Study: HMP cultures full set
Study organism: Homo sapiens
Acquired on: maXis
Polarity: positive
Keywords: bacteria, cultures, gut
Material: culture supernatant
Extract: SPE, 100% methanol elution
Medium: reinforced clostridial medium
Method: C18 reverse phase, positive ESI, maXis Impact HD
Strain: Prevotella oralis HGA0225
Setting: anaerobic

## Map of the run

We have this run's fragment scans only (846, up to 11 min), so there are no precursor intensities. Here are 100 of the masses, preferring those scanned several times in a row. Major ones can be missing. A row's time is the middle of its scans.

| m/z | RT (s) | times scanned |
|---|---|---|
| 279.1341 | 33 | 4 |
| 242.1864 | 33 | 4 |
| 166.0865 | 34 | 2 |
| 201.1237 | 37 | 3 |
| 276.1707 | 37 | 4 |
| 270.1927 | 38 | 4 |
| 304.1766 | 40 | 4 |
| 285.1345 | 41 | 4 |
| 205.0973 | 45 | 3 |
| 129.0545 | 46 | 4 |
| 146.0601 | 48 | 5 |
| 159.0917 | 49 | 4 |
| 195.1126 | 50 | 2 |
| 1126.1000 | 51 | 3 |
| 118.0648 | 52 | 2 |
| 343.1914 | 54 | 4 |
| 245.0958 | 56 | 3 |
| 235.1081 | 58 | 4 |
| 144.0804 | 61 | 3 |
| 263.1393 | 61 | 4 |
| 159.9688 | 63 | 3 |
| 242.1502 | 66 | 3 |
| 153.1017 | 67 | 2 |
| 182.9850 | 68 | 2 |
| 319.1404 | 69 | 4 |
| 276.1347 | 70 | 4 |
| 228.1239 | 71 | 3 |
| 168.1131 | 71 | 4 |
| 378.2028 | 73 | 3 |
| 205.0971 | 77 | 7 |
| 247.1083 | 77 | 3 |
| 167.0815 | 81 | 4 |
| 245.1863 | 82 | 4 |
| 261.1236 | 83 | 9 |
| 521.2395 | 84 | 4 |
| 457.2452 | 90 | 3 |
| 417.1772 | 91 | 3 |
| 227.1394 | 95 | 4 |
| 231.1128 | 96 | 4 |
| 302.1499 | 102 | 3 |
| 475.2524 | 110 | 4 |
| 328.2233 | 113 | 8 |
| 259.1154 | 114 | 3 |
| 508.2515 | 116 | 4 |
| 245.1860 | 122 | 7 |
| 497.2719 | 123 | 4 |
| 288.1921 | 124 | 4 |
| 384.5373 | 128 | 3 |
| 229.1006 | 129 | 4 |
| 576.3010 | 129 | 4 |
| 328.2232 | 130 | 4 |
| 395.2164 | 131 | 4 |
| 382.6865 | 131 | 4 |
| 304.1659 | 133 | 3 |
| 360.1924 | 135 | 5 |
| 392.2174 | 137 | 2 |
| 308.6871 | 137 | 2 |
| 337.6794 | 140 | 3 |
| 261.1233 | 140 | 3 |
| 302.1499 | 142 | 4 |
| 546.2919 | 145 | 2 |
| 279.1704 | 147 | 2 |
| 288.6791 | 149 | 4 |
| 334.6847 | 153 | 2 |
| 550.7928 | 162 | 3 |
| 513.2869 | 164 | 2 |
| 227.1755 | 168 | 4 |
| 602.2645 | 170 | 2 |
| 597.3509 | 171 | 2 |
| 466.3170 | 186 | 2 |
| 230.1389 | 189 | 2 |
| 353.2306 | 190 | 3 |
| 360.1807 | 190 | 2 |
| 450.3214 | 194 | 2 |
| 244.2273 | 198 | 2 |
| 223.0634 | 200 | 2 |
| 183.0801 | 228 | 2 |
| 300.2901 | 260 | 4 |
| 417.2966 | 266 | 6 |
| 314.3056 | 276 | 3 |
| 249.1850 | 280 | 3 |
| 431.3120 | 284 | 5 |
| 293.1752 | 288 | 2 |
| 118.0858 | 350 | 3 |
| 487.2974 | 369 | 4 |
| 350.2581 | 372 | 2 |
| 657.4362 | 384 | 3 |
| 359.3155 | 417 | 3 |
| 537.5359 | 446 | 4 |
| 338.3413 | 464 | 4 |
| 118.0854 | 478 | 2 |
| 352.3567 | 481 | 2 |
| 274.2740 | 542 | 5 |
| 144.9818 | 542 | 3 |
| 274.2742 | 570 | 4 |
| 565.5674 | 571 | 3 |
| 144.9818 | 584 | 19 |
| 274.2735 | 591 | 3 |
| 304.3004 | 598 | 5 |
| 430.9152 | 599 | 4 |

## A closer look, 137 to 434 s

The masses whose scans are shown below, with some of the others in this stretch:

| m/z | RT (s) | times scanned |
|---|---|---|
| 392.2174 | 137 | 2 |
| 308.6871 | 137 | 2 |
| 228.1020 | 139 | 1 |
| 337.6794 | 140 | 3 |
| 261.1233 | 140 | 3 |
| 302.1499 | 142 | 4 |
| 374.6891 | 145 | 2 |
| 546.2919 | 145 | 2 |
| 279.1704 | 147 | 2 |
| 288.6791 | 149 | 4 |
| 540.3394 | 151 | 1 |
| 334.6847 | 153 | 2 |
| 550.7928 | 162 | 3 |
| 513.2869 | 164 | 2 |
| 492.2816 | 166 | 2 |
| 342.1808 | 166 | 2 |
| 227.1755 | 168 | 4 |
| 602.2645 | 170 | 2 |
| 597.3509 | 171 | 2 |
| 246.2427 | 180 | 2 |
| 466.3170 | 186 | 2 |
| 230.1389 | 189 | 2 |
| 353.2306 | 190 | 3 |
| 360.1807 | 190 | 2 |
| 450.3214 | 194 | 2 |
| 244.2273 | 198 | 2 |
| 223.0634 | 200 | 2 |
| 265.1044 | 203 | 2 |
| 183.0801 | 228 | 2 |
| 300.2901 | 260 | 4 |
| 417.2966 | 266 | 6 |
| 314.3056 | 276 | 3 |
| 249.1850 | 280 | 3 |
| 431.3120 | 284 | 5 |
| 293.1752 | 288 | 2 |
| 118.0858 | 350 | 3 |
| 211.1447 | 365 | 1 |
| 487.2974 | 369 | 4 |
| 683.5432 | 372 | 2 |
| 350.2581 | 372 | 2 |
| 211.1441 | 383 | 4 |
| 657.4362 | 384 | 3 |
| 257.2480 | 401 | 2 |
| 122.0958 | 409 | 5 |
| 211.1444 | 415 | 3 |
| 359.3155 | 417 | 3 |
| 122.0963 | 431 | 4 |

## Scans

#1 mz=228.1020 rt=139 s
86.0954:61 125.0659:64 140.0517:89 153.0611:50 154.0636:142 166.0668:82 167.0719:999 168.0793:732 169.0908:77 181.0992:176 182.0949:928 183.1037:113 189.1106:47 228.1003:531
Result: Composition C14H14NO2+; not identified further. (p = 0.99).
Assigned peaks: 154.0636: C11H8N+ (C3H6O2 lost); 167.0719: C12H9N+•; 168.0793: C12H10N+ (C2H4O2 lost); 182.0949: C13H12N+ (CH2O2 lost); 183.1037: C13H13N+•; 228.1003: C14H14NO2+ (precursor)

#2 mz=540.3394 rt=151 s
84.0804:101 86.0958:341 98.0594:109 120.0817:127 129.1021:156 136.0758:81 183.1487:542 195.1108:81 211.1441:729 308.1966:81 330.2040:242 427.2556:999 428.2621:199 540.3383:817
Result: C26H46N5O7+; most likely C26H45N5O7 as [M+H]+. No structure assigned. (p = 0.95).
Structure candidates for C26H45N5O7 [M+H]+, most likely first: 0.46 CCC(C)C(N)C(=O)N1CCCC1C(=O)N1CCCC1C(=O)NC(CC(C)C)C(=O)NC(C(=O)O)C(C)O; 0.04 CCC(C)C(N)C(=O)N1CCCC1C(=O)N1CCCC1C(=O)NC(C(=O)NC(C(=O)O)C(C)O)C(C)CC (in silico); 0.03 CC(C)CC(N)C(=O)N1CCCC1C(=O)N1CCCC1C(=O)NC(CC(C)C)C(=O)NC(C(=O)O)C(C)O (in silico); 0.47 something else
Assigned peaks: 84.0804: C5H10N+; 86.0958: C5H12N+; 98.0594: C5H8NO+; 129.1021: C6H13N2O+; 136.0758: C8H10NO+; 183.1487: C10H19N2O+; 211.1441: C11H19N2O2+; 308.1966: C16H26N3O3+; 540.3383: C26H46N5O7+ (precursor)

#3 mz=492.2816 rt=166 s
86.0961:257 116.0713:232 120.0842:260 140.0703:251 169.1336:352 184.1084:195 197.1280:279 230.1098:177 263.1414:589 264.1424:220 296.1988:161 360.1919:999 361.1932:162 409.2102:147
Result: Composition C24H38N5O6+; not identified further. (p = 0.95).
Assigned peaks: 86.0961: C5H12N+; 116.0713: C5H10NO2+; 140.0703: C7H10NO2+; 169.1336: C9H17N2O+; 184.1084: C8H14N3O2+; 197.1280: C10H17N2O2+; 263.1414: C19H19O+; 296.1988: C20H26NO+ (C4H12N4O5 lost); 360.1919: C19H26N3O4+ (C5H12N2O2 lost)

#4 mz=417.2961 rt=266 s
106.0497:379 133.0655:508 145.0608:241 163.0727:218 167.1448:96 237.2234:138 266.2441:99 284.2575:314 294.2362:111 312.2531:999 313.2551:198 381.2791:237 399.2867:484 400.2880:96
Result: C21H41N2O6+; most likely C21H40N2O6 as [M+H]+. No structure assigned. (p = 0.94).
Structure candidates for C21H40N2O6 [M+H]+, most likely first: 0.20 CCCCCCCCCCCCCC(O)CC(=O)NCC(=O)NC(CO)C(=O)O (in silico); 0.04 CC(C)CCCCCCCCCCC(O)CC(=O)NCC(=O)NC(CO)C(=O)O (in silico); 0.76 something else
Assigned peaks: 106.0497: C3H8NO3+; 133.0655: C9H9O+; 145.0608: C5H9N2O3+; 284.2575: C17H34NO2+ (C4H7NO4 lost); 312.2531: C18H34NO3+ (C3H7NO3 lost); 399.2867: C21H39N2O5+ (H2O lost)

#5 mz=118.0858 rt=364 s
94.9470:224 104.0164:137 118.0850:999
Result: Tentative composition C5H12NO2+. This scan alone may not settle the call.

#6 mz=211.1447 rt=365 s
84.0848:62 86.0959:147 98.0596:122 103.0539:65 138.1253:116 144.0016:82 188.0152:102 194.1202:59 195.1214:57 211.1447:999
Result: Tentative composition C11H19N2O2+.

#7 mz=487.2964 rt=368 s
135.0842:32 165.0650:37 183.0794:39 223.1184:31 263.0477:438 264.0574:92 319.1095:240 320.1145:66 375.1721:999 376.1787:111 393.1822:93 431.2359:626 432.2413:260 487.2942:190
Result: Tentatively CC(C)(C)c1cc2c(c(C(C)(C)C)c1)OP(=O)(O)Oc1c(cc(C(C)(C)C)cc1C(C)(C)C)C2 (C29H43O4P, [M+H]+). (p = 0.54).
Structure candidates for C29H43O4P [M+H]+, most likely first: 0.54 CC(C)(C)c1cc2c(c(C(C)(C)C)c1)OP(=O)(O)Oc1c(cc(C(C)(C)C)cc1C(C)(C)C)C2; 0.03 COP1(=O)Oc2c(cc(C(C)(C)C)cc2C(C)(C)C)-c2cc(C(C)(C)C)cc(C(C)(C)C)c2O1; 0.03 CC(C)(C)c1cc(C(C)(C)C)c2cc1Cc1cc(c(C(C)(C)C)cc1C(C)(C)C)OP(=O)(O)O2; 0.40 something else
Assigned peaks: 319.1095: C17H20O4P+ (C12H24 lost); 375.1721: C21H28O4P+ (C8H16 lost); 376.1787: C21H29O4P+•; 431.2359: C25H36O4P+ (C4H8 lost); 487.2942: C29H44O4P+ (precursor)

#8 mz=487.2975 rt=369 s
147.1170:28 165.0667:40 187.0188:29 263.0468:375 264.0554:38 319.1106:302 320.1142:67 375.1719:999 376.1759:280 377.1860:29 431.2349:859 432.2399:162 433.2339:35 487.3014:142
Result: Tentatively CC(C)(C)c1cc2c(c(C(C)(C)C)c1)OP(=O)(O)Oc1c(cc(C(C)(C)C)cc1C(C)(C)C)C2 (C29H43O4P, [M+H]+). (p = 0.55).
Structure candidates for C29H43O4P [M+H]+, most likely first: 0.55 CC(C)(C)c1cc2c(c(C(C)(C)C)c1)OP(=O)(O)Oc1c(cc(C(C)(C)C)cc1C(C)(C)C)C2; 0.03 COP1(=O)Oc2c(cc(C(C)(C)C)cc2C(C)(C)C)-c2cc(C(C)(C)C)cc(C(C)(C)C)c2O1; 0.03 CC(C)(C)c1cc(C(C)(C)C)c2cc1Cc1cc(c(C(C)(C)C)cc1C(C)(C)C)OP(=O)(O)O2; 0.39 something else
Assigned peaks: 165.0667: C6H14O3P+; 319.1106: C17H20O4P+ (C12H24 lost); 375.1719: C21H28O4P+ (C8H16 lost); 431.2349: C25H36O4P+ (C4H8 lost); 487.3014: C29H44O4P+ (precursor)

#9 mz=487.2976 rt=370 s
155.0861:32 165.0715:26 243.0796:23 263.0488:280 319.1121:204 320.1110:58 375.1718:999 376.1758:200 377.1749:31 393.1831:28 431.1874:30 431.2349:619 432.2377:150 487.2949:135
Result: Tentatively CC(C)(C)c1cc2c(c(C(C)(C)C)c1)OP(=O)(O)Oc1c(cc(C(C)(C)C)cc1C(C)(C)C)C2 (C29H43O4P, [M+H]+). (p = 0.56).
Structure candidates for C29H43O4P [M+H]+, most likely first: 0.56 CC(C)(C)c1cc2c(c(C(C)(C)C)c1)OP(=O)(O)Oc1c(cc(C(C)(C)C)cc1C(C)(C)C)C2; 0.03 COP1(=O)Oc2c(cc(C(C)(C)C)cc2C(C)(C)C)-c2cc(C(C)(C)C)cc(C(C)(C)C)c2O1; 0.03 CC(C)(C)c1cc(C(C)(C)C)c2cc1Cc1cc(c(C(C)(C)C)cc1C(C)(C)C)OP(=O)(O)O2; 0.38 something else
Assigned peaks: 375.1718: C21H28O4P+ (C8H16 lost); 431.2349: C25H36O4P+ (C4H8 lost); 487.2949: C29H44O4P+ (precursor)

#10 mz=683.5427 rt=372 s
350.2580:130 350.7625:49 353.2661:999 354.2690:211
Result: Composition C38H76NaO8+; not identified further. (p = 0.99)

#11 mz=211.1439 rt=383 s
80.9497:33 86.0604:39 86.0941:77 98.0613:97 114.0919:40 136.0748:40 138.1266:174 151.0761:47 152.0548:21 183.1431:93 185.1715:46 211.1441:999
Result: Tentatively Cyclo(proline-leucine), CC(C)CC1NC(=O)C2CCCN2C1=O or a related isomer (C11H18N2O2, [M+H]+).

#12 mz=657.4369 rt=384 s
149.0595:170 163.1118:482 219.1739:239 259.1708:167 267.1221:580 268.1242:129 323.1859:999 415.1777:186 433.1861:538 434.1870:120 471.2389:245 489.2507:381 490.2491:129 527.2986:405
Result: Tentatively CC(C)(C)c1cc(CCC(=O)OCC(CO)(CO)COC(=O)CCc2cc(C(C)(C)C)c(O)c(C(C)(C)C)c2)cc(C(C)(C)C)c1O (C39H60O8, [M+H]+). (p = 0.63).
Structure candidates for C39H60O8 [M+H]+, most likely first: 0.63 CC(C)(C)c1cc(CCC(=O)OCC(CO)(CO)COC(=O)CCc2cc(C(C)(C)C)c(O)c(C(C)(C)C)c2)cc(C(C)(C)C)c1O; 0.07 CC(C)(C)c1cc(CCC(=O)OCC(C)(COC(=O)CCc2cc(C(C)(C)C)c(O)c(C(C)(C)C)c2)C(O)O)cc(C(C)(C)C)c1O; 0.30 something else
Assigned peaks: 149.0595: C9H9O2+; 163.1118: C11H15O+; 219.1739: C15H23O+; 267.1221: C14H19O5+; 323.1859: C18H27O5+; 433.1861: C23H29O8+; 471.2389: C27H35O7+ (C12H26O lost); 489.2507: C27H37O8+ (C12H24 lost); 527.2986: C31H43O7+ (C8H18O lost)

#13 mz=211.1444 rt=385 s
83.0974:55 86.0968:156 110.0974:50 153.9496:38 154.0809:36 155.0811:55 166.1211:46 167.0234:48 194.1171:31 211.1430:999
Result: C11H19N2O2+; most likely C11H18N2O2 as [M+H]+. No structure assigned. (p = 0.86).
Assigned peaks: 86.0968: C5H12N+ (C6H7NO2 lost); 110.0974: C7H12N+ (C4H7NO2 lost); 155.0811: C7H11N2O2+ (C4H8 lost); 166.1211: C10H16NO+ (CH3NO lost); 194.1171: C11H16NO2+ (NH3 lost); 211.1430: C11H19N2O2+ (precursor)

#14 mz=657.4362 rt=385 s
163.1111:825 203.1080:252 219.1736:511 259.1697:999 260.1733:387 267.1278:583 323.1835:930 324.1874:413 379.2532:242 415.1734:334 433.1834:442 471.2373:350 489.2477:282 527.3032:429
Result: Tentatively CC(C)(C)c1cc(CCC(=O)OCC(CO)(CO)COC(=O)CCc2cc(C(C)(C)C)c(O)c(C(C)(C)C)c2)cc(C(C)(C)C)c1O (C39H60O8, [M+H]+). This scan alone may not settle the call. (p = 0.59).
Structure candidates for C39H60O8 [M+H]+, most likely first: 0.59 CC(C)(C)c1cc(CCC(=O)OCC(CO)(CO)COC(=O)CCc2cc(C(C)(C)C)c(O)c(C(C)(C)C)c2)cc(C(C)(C)C)c1O; 0.05 CC(C)(C)c1cc(CCC(=O)OCC(C)(COC(=O)CCc2cc(C(C)(C)C)c(O)c(C(C)(C)C)c2)C(O)O)cc(C(C)(C)C)c1O; 0.36 something else
Assigned peaks: 163.1111: C11H15O+; 219.1736: C15H23O+; 259.1697: C17H23O2+; 323.1835: C18H27O5+; 415.1734: C23H27O7+; 433.1834: C23H29O8+; 471.2373: C27H35O7+ (C12H26O lost); 489.2477: C27H37O8+ (C12H24 lost)

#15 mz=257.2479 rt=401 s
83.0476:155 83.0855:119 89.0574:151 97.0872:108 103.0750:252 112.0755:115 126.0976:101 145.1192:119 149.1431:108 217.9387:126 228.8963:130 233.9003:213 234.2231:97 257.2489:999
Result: Composition C16H33O2+; not identified further.

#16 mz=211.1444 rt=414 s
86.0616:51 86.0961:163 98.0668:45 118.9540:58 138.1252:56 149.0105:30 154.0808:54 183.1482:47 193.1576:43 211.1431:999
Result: C11H19N2O2+; most likely C11H18N2O2 as [M+H]+. No structure assigned.

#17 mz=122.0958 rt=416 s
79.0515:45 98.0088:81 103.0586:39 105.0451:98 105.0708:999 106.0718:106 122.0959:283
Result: Composition C8H12N+; not identified further. This scan alone may not settle the call. (p = 0.92).
Assigned peaks: 105.0708: C8H9+ (NH3 lost); 122.0959: C8H12N+ (precursor)

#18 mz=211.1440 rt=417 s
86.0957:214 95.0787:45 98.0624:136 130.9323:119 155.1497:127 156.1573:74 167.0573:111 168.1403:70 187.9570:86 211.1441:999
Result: C11H19N2O2+; most likely C11H18N2O2 as [M+H]+. No structure assigned.

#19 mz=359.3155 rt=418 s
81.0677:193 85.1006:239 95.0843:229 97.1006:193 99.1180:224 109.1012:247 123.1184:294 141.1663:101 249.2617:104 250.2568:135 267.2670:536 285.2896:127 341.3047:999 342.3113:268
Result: A weak lead: MG 18:0, C21H42O4, [M+H]+. (p = 0.55).
Assigned peaks: 85.1006: C6H13+; 95.0843: C7H11+; 97.1006: C7H13+; 109.1012: C8H13+; 267.2670: C18H35O+ (C3H8O3 lost); 341.3047: C21H41O3+ (H2O lost)

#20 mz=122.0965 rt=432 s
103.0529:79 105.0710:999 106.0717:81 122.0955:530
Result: Tentative composition C8H12N+. This scan alone may not settle the call.

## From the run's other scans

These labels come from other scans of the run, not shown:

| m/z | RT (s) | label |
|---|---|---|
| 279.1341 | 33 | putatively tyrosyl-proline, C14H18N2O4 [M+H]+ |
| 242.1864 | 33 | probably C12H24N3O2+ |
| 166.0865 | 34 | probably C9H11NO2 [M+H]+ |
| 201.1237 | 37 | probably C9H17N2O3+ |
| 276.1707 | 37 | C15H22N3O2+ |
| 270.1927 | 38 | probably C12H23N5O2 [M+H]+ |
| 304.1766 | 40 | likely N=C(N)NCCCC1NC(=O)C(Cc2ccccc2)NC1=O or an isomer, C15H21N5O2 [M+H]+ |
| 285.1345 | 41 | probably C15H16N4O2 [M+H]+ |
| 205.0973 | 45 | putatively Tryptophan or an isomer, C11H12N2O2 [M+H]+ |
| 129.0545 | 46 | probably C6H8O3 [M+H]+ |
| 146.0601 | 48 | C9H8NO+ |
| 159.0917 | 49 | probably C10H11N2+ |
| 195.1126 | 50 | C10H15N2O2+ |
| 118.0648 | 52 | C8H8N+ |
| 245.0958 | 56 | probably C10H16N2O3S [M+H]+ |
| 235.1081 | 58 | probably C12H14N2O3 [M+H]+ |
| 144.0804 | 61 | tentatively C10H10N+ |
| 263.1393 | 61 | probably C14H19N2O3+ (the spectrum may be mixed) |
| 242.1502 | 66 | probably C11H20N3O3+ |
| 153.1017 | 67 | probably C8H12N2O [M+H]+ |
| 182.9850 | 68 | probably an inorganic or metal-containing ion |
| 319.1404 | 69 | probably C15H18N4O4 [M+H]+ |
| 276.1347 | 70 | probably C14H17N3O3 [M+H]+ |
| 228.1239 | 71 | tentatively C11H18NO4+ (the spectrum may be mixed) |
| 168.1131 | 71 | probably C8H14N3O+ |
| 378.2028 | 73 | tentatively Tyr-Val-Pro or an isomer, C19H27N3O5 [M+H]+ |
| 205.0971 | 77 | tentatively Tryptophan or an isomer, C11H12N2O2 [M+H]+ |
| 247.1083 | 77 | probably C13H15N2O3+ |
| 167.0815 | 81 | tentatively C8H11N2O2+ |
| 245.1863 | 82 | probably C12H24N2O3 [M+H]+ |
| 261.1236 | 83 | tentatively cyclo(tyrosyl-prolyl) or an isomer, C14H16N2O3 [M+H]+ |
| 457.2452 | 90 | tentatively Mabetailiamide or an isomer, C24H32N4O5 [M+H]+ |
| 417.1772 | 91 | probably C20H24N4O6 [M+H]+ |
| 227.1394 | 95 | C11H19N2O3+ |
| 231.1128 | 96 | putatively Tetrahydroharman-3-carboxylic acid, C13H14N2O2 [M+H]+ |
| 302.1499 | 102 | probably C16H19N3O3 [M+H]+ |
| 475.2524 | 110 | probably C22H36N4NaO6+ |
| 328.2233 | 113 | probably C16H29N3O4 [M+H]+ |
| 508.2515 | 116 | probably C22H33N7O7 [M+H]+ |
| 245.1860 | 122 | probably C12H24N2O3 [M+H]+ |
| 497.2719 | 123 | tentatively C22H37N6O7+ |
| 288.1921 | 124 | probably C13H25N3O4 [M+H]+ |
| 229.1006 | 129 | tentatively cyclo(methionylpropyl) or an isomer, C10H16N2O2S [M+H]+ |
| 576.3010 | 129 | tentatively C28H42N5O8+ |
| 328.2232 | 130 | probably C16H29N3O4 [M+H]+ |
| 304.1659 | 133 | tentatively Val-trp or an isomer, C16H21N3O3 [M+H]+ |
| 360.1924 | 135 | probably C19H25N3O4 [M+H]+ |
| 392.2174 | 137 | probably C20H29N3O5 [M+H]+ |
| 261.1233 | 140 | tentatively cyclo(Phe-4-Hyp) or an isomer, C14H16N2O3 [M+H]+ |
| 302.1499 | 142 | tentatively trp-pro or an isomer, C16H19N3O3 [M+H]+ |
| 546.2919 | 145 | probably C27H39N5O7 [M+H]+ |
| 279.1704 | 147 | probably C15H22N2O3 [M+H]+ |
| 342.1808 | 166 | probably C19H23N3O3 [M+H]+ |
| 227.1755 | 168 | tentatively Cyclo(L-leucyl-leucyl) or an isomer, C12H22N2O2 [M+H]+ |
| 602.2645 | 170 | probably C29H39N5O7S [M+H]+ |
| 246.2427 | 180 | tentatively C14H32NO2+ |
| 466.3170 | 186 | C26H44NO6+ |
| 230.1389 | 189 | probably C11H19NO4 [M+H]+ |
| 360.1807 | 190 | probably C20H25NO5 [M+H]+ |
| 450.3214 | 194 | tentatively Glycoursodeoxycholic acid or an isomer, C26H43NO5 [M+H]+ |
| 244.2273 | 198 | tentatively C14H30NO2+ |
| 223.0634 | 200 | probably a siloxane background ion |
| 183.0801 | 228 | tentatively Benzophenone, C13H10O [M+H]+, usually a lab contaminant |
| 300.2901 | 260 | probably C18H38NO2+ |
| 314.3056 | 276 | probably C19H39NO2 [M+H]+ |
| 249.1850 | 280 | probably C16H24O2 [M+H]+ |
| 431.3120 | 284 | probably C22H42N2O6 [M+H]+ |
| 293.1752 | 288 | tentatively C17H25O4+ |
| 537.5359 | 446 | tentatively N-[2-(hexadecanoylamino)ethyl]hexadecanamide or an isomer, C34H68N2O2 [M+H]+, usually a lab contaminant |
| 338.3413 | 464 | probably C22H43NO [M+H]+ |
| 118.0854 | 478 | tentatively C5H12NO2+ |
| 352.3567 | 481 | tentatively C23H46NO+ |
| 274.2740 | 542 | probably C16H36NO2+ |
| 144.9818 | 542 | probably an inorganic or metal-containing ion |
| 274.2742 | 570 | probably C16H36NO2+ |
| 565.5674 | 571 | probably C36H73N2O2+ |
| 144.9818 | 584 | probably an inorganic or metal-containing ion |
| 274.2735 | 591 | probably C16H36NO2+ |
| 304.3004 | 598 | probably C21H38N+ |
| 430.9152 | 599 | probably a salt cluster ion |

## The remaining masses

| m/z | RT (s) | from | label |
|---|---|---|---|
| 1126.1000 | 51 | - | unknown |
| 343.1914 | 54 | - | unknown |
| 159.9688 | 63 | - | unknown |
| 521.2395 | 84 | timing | probably [2M+H]+ of the molecule that gives 261.1236 (tentatively cyclo(tyrosyl-prolyl) or an isomer) |
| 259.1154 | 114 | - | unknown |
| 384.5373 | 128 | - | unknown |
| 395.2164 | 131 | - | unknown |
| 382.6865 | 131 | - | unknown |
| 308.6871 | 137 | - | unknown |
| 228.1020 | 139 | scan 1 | C14H14NO2+ |
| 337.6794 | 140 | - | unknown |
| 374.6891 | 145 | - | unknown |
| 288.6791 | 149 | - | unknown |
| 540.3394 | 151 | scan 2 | probably C26H45N5O7 [M+H]+ |
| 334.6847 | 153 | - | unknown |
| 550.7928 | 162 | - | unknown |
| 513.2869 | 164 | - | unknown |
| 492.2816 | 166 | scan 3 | C24H38N5O6+ |
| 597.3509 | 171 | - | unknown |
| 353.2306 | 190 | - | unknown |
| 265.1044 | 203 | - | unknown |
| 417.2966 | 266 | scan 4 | probably C21H40N2O6 [M+H]+ |
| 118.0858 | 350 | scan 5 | tentatively C5H12NO2+ |
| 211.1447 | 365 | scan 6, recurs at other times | tentatively C11H19N2O2+ (perhaps background, or a peak's tail) |
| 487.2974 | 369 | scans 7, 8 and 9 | tentatively CC(C)(C)c1cc2c(c(C(C)(C)C)c1)OP(=O)(O)Oc1c(cc(C(C)(C)C)cc1C(C)(C)C)C2, C29H43O4P [M+H]+, usually a lab contaminant |
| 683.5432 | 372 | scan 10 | C38H76NaO8+ |
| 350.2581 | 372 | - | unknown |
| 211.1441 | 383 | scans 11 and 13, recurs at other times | tentatively Cyclo(proline-leucine) or an isomer, C11H18N2O2 [M+H]+ (perhaps background, or a peak's tail) |
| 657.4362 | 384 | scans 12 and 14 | tentatively CC(C)(C)c1cc(CCC(=O)OCC(CO)(CO)COC(=O)CCc2cc(C(C)(C)C)c(O)c(C(C)(C)C)c2)cc(C(C)(C)C)c1O, C39H60O8 [M+H]+, usually a lab contaminant |
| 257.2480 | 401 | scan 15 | probably C16H33O2+ |
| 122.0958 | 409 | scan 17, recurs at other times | probably C8H12N+ (perhaps background, or a peak's tail) |
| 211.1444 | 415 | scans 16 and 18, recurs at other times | probably C11H18N2O2 [M+H]+ (perhaps background, or a peak's tail) |
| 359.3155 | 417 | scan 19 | tentatively MG 18:0, C21H42O4 [M+H]+ |
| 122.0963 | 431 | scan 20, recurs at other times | tentatively C8H12N+ (perhaps background, or a peak's tail) |

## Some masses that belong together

- At 83 s, 2 masses probably come from one molecule, tentatively cyclo(tyrosyl-prolyl) or an isomer (C14H16N2O3): 261.1236 [M+H]+ and 521.2395 [2M+H]+.